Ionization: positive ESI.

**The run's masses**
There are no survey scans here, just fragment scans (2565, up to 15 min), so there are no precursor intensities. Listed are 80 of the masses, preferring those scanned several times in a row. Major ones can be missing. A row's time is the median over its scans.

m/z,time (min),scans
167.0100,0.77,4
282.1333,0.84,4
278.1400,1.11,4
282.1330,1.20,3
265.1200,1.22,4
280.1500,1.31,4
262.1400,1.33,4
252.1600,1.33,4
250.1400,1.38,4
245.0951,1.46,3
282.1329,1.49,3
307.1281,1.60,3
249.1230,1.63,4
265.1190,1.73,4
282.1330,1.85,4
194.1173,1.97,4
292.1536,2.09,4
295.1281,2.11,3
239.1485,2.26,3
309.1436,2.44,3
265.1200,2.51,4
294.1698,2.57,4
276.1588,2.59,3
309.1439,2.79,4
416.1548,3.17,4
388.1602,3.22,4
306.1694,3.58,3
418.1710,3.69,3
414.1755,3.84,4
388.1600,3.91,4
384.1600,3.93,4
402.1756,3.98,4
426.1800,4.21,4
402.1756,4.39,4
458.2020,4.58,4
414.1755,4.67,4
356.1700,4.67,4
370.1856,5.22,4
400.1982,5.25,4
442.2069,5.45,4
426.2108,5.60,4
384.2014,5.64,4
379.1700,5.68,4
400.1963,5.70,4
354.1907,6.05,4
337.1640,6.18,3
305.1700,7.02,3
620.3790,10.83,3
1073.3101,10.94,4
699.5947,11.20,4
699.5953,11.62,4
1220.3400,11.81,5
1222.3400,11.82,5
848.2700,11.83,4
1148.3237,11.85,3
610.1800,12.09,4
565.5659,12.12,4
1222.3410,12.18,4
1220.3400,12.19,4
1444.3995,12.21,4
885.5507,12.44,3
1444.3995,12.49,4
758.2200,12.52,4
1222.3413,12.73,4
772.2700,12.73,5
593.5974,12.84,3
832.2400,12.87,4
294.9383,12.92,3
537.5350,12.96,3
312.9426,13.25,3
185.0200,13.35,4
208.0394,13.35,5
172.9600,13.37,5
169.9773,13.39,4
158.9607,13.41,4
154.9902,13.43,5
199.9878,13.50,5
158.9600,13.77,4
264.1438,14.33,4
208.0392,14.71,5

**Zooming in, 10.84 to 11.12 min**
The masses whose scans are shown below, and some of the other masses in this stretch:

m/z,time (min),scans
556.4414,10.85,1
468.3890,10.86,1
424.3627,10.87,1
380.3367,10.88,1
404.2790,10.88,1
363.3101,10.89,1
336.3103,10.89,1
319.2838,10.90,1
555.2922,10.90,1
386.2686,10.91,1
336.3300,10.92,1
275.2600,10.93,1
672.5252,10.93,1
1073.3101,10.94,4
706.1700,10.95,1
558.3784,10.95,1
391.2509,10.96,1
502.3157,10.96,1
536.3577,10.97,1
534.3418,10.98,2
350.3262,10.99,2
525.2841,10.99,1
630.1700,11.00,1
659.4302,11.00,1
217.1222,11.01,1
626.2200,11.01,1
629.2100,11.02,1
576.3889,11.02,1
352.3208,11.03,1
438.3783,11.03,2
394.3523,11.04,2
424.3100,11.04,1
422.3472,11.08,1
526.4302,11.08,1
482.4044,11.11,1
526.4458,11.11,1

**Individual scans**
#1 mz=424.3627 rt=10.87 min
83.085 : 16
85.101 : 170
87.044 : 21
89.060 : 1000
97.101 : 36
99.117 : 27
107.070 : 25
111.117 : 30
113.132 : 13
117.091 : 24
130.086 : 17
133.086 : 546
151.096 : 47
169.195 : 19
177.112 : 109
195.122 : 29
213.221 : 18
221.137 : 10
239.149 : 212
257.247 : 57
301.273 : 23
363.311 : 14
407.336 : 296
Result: Likely Laureth-5, CCCCCCCCCCCCOCCOCCOCCOCCOCCO or a close isomer (C22H46O6, [M+NH4]+). Estimated probability 0.82.
Annotated peaks:
- m/z 85.101 C6H13+
- m/z 151.096 C6H15O4+
- m/z 239.149 C10H23O6+
- m/z 407.336 C22H47O6+ loss of NH3

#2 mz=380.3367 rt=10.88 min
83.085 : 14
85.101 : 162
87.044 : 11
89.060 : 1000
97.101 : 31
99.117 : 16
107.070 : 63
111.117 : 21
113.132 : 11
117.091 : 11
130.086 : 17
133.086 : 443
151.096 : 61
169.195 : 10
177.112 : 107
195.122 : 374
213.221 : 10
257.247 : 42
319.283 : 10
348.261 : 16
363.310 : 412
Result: Likely 3,6,9,12-Tetraoxatetracosan-1-ol, CCCCCCCCCCCCOCCOCCOCCOCCO or a close isomer (C20H42O5, [M+NH4]+). Estimated probability 0.83.
Annotated peaks:
- m/z 85.101 C6H13+
- m/z 107.070 C4H11O3+
- m/z 151.096 C6H15O4+
- m/z 195.122 C8H19O5+
- m/z 363.310 C20H43O5+ loss of NH3

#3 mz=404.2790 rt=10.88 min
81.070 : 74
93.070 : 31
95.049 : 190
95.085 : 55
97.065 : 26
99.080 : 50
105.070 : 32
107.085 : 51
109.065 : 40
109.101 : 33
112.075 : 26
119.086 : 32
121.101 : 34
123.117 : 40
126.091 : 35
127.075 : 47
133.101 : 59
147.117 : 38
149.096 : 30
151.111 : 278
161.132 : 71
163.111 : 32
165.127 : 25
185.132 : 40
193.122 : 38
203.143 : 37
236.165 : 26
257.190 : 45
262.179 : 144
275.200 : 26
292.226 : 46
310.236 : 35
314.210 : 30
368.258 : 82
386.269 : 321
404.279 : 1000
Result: Ion formula C24H38NO4+; adduct and structure open. Estimated probability 0.99.
Annotated peaks:
- m/z 81.070 C6H9+
- m/z 93.070 C7H9+
- m/z 95.049 C6H7O+
- m/z 95.085 C7H11+
- m/z 97.065 C6H9O+
- m/z 99.080 C6H11O+
- m/z 105.070 C8H9+
- m/z 107.085 C8H11+
- m/z 109.065 C7H9O+
- m/z 109.101 C8H13+
- m/z 112.075 C6H10NO+
- m/z 119.086 C9H11+
- m/z 121.101 C9H13+
- m/z 123.117 C9H15+
- m/z 126.091 C7H12NO+
- m/z 127.075 C7H11O2+
- m/z 133.101 C10H13+
- m/z 147.117 C11H15+
- m/z 149.096 C10H13O+
- m/z 151.111 C10H15O+
- m/z 161.132 C12H17+
- m/z 163.111 C11H15O+
- m/z 165.127 C11H17O+
- m/z 185.132 C14H17+
- m/z 193.122 C12H17O2+
- m/z 203.143 C14H19O+
- m/z 236.165 C14H22NO2+
- m/z 257.190 C18H25O+
- m/z 262.179 C16H24NO2+
- m/z 275.200 C18H27O2+
- m/z 292.226 C18H30NO2+
- m/z 368.258 C24H34NO2+ loss of 2 H2O
- m/z 386.269 C24H36NO3+ loss of H2O
- m/z 404.279 precursor

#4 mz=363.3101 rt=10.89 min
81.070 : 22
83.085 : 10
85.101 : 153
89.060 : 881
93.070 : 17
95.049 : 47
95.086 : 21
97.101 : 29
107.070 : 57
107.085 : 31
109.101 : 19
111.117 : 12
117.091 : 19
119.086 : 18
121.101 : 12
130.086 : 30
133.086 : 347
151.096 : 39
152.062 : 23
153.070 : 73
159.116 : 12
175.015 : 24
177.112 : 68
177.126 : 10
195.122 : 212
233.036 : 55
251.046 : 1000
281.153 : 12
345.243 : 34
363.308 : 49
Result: Comes out with scan 2, and together they fit one molecule, C20H42O5, as [M+NH4]+ there and [M+H]+ here. That would make the ion C20H43O5+.
Annotated peaks:
- m/z 85.101 C6H13+
- m/z 95.049 C6H7O+
- m/z 107.070 C4H11O3+
- m/z 195.122 C8H19O5+
- m/z 363.308 precursor

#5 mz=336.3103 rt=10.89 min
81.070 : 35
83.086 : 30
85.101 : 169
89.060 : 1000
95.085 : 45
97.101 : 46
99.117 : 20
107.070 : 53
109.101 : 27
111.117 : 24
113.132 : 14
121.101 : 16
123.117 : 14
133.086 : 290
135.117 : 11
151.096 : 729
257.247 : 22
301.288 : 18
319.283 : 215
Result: Likely Triethylene Glycol Monododecyl Ether, CCCCCCCCCCCCOCCOCCOCCO or a close isomer (C18H38O4, [M+NH4]+). Estimated probability 0.72.
Annotated peaks:
- m/z 85.101 C6H13+
- m/z 95.085 C7H11+
- m/z 97.101 C7H13+
- m/z 107.070 C4H11O3+
- m/z 151.096 C6H15O4+
- m/z 319.283 C18H39O4+ loss of NH3

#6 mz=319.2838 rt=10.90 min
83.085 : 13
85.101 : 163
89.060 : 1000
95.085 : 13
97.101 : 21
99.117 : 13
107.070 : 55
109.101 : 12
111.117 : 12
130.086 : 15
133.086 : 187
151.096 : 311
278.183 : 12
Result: Comes out with scan 5, and together they fit one molecule, C18H38O4, as [M+NH4]+ there and [M+H]+ here. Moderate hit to Triethylene Glycol Monododecyl Ether, C(CCCCCCCCC)CCOCCOCCOCCO; C18H38O4 as [M+H]+. The formula is firmer than the structure. Branching and double-bond position are not determined by this spectrum.
Annotated peaks:
- m/z 85.101 C6H13+
- m/z 97.101 C7H13+
- m/z 99.117 C7H15+
- m/z 107.070 C4H11O3+
- m/z 111.117 C8H15+
- m/z 151.096 C6H15O4+

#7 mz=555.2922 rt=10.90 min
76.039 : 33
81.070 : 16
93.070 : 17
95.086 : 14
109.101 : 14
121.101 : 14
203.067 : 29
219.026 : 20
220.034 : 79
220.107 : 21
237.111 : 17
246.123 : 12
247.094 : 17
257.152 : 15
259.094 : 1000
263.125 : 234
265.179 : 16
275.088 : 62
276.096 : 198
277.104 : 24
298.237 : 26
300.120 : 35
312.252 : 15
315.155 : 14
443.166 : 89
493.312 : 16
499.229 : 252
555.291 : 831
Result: Ion C30H44NaO8+, likely [M+Na]+ of C30H44O8; structure open. Estimated probability 0.96.
Annotated peaks:
- m/z 259.094 C13H16NaO4+
- m/z 263.125 C13H20NaO4+
- m/z 275.088 C13H16NaO5+
- m/z 276.096 C13H17NaO5+•
- m/z 443.166 C22H28NaO8+
- m/z 499.229 C26H36NaO8+ loss of C4H8
- m/z 555.291 precursor

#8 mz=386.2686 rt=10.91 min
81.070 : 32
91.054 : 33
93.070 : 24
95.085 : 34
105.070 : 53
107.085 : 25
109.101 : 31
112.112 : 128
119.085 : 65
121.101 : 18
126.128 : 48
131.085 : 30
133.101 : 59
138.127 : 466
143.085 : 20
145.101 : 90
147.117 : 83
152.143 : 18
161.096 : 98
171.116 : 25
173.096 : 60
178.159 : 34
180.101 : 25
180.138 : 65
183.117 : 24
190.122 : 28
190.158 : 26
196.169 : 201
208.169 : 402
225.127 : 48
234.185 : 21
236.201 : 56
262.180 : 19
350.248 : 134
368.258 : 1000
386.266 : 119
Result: Ion formula C24H36NO3+; adduct and structure open. Estimated probability 1.00.
Annotated peaks:
- m/z 105.070 C8H9+
- m/z 112.112 C7H14N+
- m/z 119.085 C9H11+
- m/z 126.128 C8H16N+
- m/z 133.101 C10H13+
- m/z 138.127 C9H16N+
- m/z 145.101 C11H13+
- m/z 147.117 C11H15+
- m/z 161.096 C11H13O+
- m/z 173.096 C12H13O+
- m/z 180.138 C11H18NO+
- m/z 196.169 C12H22NO+
- m/z 208.169 C13H22NO+
- m/z 225.127 C16H17O+
- m/z 236.201 C15H26NO+
- m/z 350.248 C24H32NO+ loss of 2 H2O
- m/z 368.258 C24H34NO2+ loss of H2O
- m/z 386.266 precursor

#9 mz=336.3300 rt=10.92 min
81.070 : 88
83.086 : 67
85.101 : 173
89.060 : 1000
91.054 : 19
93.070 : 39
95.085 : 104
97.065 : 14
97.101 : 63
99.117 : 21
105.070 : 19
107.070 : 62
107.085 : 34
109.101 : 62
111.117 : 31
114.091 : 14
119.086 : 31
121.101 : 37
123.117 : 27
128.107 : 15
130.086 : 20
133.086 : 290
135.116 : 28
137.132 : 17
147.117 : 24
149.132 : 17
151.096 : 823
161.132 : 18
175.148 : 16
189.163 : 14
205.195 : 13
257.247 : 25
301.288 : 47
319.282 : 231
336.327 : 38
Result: Fragments with one fitting formula: 133.086 C6H13O3+, 109.101 C8H13+, 107.070 C4H11O3+, 97.101 C7H13+, 95.085 C7H11+, 89.060 C4H9O2+, 85.101 C6H13+, 83.086 C6H11+, 81.070 C6H9+. Commonly read as 133.086 (polyethylene glycol unit), 89.060 (polyethylene glycol unit), though other structures fit.

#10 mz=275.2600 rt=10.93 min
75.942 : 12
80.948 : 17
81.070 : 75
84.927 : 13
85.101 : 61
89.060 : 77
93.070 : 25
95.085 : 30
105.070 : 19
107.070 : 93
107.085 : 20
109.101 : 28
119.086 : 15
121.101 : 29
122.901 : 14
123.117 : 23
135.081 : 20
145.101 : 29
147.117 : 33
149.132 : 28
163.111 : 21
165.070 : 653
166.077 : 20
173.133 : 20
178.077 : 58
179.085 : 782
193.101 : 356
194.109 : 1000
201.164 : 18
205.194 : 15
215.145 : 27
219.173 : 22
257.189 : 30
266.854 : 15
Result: Fragments with one fitting formula: 85.101 C6H13+.

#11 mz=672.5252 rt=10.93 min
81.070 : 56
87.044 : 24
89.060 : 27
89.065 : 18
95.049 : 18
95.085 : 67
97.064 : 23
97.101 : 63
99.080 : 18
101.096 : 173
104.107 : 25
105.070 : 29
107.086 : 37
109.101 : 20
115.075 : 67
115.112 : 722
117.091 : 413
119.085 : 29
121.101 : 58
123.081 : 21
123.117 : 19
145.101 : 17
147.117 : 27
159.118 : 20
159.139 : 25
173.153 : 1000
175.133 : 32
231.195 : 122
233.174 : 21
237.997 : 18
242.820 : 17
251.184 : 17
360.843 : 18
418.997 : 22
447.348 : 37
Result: Ion C34H74NO11+, likely [M+NH4]+ of C34H70O11; structure open. Estimated probability 0.94. Class: Organooxygen compounds.
Chance of each structure for C34H70O11 [M+NH4]+:
- CCCCOC(C)COC(C)COC(C)COC(C)COC(C)COC(C)COC(C)COC(C)COC(C)COC(C)CO (0.15)
- CCCCOCC(C)OCC(C)OCC(C)OCC(C)OCC(C)OCC(C)OCC(C)OCC(C)OCC(C)OCC(C)O (in silico) (0.12)
- other (0.73)
Annotated peaks:
- m/z 81.070 C6H9+
- m/z 95.085 C7H11+
- m/z 97.101 C7H13+
- m/z 101.096 C6H13O+
- m/z 115.075 C6H11O2+
- m/z 115.112 C7H15O+
- m/z 117.091 C6H13O2+
- m/z 121.101 C9H13+
- m/z 173.153 C10H21O2+
- m/z 231.195 C13H27O3+

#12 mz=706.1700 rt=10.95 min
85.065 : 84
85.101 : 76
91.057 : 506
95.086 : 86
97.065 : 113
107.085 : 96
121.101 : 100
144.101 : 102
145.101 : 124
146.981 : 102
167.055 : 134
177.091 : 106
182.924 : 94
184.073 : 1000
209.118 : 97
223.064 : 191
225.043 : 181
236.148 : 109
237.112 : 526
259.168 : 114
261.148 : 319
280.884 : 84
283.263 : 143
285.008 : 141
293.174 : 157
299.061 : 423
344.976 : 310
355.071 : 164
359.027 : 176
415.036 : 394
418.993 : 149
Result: Likely siloxane background ion. A better scan would help confirm this. Estimated probability 0.93.

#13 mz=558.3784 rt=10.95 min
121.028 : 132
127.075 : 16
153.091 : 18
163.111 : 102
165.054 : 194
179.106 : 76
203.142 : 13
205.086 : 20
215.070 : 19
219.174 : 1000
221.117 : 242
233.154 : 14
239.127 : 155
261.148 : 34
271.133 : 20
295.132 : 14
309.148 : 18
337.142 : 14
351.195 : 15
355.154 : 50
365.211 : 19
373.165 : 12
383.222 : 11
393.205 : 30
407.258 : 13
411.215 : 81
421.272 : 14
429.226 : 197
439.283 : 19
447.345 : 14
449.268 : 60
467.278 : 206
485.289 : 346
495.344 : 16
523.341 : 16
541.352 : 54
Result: Ion C33H52NO6+, likely [M+NH4]+ of C33H48O6; structure open. Estimated probability 0.97.
Annotated peaks:
- m/z 121.028 C7H5O2+
- m/z 163.111 C11H15O+
- m/z 165.054 C9H9O3+
- m/z 179.106 C11H15O2+
- m/z 219.174 C15H23O+
- m/z 221.117 C13H17O3+
- m/z 239.127 C13H19O4+
- m/z 429.226 C25H33O6+
- m/z 485.289 C29H41O6+ loss of C4H11N
- m/z 541.352 C33H49O6+ loss of NH3

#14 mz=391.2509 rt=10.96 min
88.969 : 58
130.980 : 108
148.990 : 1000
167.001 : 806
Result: Ion C20H39O5S+, likely [M+H]+ of C20H38O5S; structure open. Estimated probability 0.88.
Chance of each structure for C20H38O5S [M+H]+:
- CCCCC(CC)COC(=O)CS(=O)CC(=O)OCC(CC)CCCC (in silico) (0.13)
- bis(2-ethylhexyl) 2-hydroxysulfanylbutanedioate, CCCCC(CC)COC(=O)CC(SO)C(=O)OCC(CC)CCCC (0.04)
- other (0.83)
Annotated peaks:
- m/z 88.969 C2HO2S+
- m/z 130.980 C4H3O3S+
- m/z 148.990 C4H5O4S+
- m/z 167.001 C4H7O5S+

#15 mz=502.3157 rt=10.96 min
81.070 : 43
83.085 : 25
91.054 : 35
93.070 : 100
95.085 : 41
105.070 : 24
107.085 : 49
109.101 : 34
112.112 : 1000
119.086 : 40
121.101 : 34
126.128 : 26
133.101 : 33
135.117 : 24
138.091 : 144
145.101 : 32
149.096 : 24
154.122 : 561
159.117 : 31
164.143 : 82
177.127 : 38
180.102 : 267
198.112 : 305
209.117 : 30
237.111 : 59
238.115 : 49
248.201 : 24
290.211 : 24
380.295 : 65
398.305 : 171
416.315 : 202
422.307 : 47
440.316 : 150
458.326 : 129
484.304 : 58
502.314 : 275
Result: Ion formula C29H44NO6+; adduct and structure open. Estimated probability 0.97.
Annotated peaks:
- m/z 81.070 C6H9+
- m/z 93.070 C7H9+
- m/z 95.085 C7H11+
- m/z 107.085 C8H11+
- m/z 112.112 C7H14N+
- m/z 119.086 C9H11+
- m/z 138.091 C8H12NO+
- m/z 154.122 C9H16NO+
- m/z 164.143 C11H18N+
- m/z 180.102 C10H14NO2+
- m/z 198.112 C10H16NO3+
- m/z 237.111 C13H17O4+
- m/z 380.295 C26H38NO+
- m/z 398.305 C26H40NO2+
- m/z 416.315 C26H42NO3+ loss of C3H2O3
- m/z 440.316 C28H42NO3+ loss of CH2O3
- m/z 458.326 C28H44NO4+ loss of CO2
- m/z 484.304 C29H42NO5+ loss of H2O
- m/z 502.314 precursor

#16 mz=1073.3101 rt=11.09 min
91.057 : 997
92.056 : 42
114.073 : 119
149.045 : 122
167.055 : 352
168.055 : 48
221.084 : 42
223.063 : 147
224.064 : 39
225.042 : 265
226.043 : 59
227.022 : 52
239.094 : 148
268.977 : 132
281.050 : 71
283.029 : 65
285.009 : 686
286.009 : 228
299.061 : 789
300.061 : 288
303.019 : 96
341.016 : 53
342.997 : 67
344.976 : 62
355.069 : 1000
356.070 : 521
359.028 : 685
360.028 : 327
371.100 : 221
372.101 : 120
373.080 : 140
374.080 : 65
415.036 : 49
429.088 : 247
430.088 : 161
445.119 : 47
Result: Likely siloxane background ion. Estimated probability 0.95.

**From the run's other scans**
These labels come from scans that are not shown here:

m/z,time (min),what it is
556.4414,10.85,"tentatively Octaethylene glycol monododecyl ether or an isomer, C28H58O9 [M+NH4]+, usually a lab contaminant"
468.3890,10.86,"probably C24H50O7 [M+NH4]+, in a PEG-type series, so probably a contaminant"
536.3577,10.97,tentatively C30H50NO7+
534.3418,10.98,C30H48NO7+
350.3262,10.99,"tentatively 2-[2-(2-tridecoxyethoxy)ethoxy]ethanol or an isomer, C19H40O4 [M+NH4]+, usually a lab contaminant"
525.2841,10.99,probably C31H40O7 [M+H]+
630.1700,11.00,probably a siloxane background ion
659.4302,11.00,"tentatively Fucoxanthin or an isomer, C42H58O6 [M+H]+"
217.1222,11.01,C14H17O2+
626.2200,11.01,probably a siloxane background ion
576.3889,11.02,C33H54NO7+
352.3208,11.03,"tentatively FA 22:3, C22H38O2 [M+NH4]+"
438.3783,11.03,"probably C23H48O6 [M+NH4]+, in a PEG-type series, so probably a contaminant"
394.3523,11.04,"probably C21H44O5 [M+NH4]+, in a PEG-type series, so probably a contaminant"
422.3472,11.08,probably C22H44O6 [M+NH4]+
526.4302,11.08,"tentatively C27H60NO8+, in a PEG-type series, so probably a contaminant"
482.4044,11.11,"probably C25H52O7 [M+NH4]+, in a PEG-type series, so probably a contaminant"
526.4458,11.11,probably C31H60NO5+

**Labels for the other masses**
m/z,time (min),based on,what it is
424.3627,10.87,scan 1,"likely Laureth-5 or an isomer, C22H46O6 [M+NH4]+, usually a lab contaminant"
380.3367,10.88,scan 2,"likely 3,6,9,12-Tetraoxatetracosan-1-ol or an isomer, C20H42O5 [M+NH4]+, usually a lab contaminant"
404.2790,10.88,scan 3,C24H38NO4+
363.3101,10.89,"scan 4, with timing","probably [M+H]+ of the molecule that gives 380.3367 (likely 3,6,9,12-Tetraoxatetracosan-1-ol or an isomer), usually a lab contaminant"
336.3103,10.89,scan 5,"likely Triethylene Glycol Monododecyl Ether or an isomer, C18H38O4 [M+NH4]+, usually a lab contaminant"
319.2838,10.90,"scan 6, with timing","probably [M+H]+ of the molecule that gives 336.3103 (likely Triethylene Glycol Monododecyl Ether or an isomer), usually a lab contaminant"
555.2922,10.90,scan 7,probably C30H44O8 [M+Na]+
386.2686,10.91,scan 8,C24H36NO3+
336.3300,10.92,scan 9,unknown
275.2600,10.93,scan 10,unknown
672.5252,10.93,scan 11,probably C34H70O11 [M+NH4]+
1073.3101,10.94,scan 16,probably a siloxane background ion
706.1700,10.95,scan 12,probably a siloxane background ion
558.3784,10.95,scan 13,probably C33H48O6 [M+NH4]+
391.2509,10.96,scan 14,probably C20H38O5S [M+H]+
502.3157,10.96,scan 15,C29H44NO6+
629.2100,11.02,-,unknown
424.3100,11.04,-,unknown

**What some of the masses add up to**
- At 10.88 min, 2 masses probably come from one molecule, likely 3,6,9,12-Tetraoxatetracosan-1-ol or an isomer (C20H42O5), usually a lab contaminant: 380.3367 [M+NH4]+ and 363.3101 [M+H]+.
- At 10.89 min, 2 masses probably come from one molecule, likely Triethylene Glycol Monododecyl Ether or an isomer (C18H38O4), usually a lab contaminant: 336.3103 [M+NH4]+ and 319.2838 [M+H]+.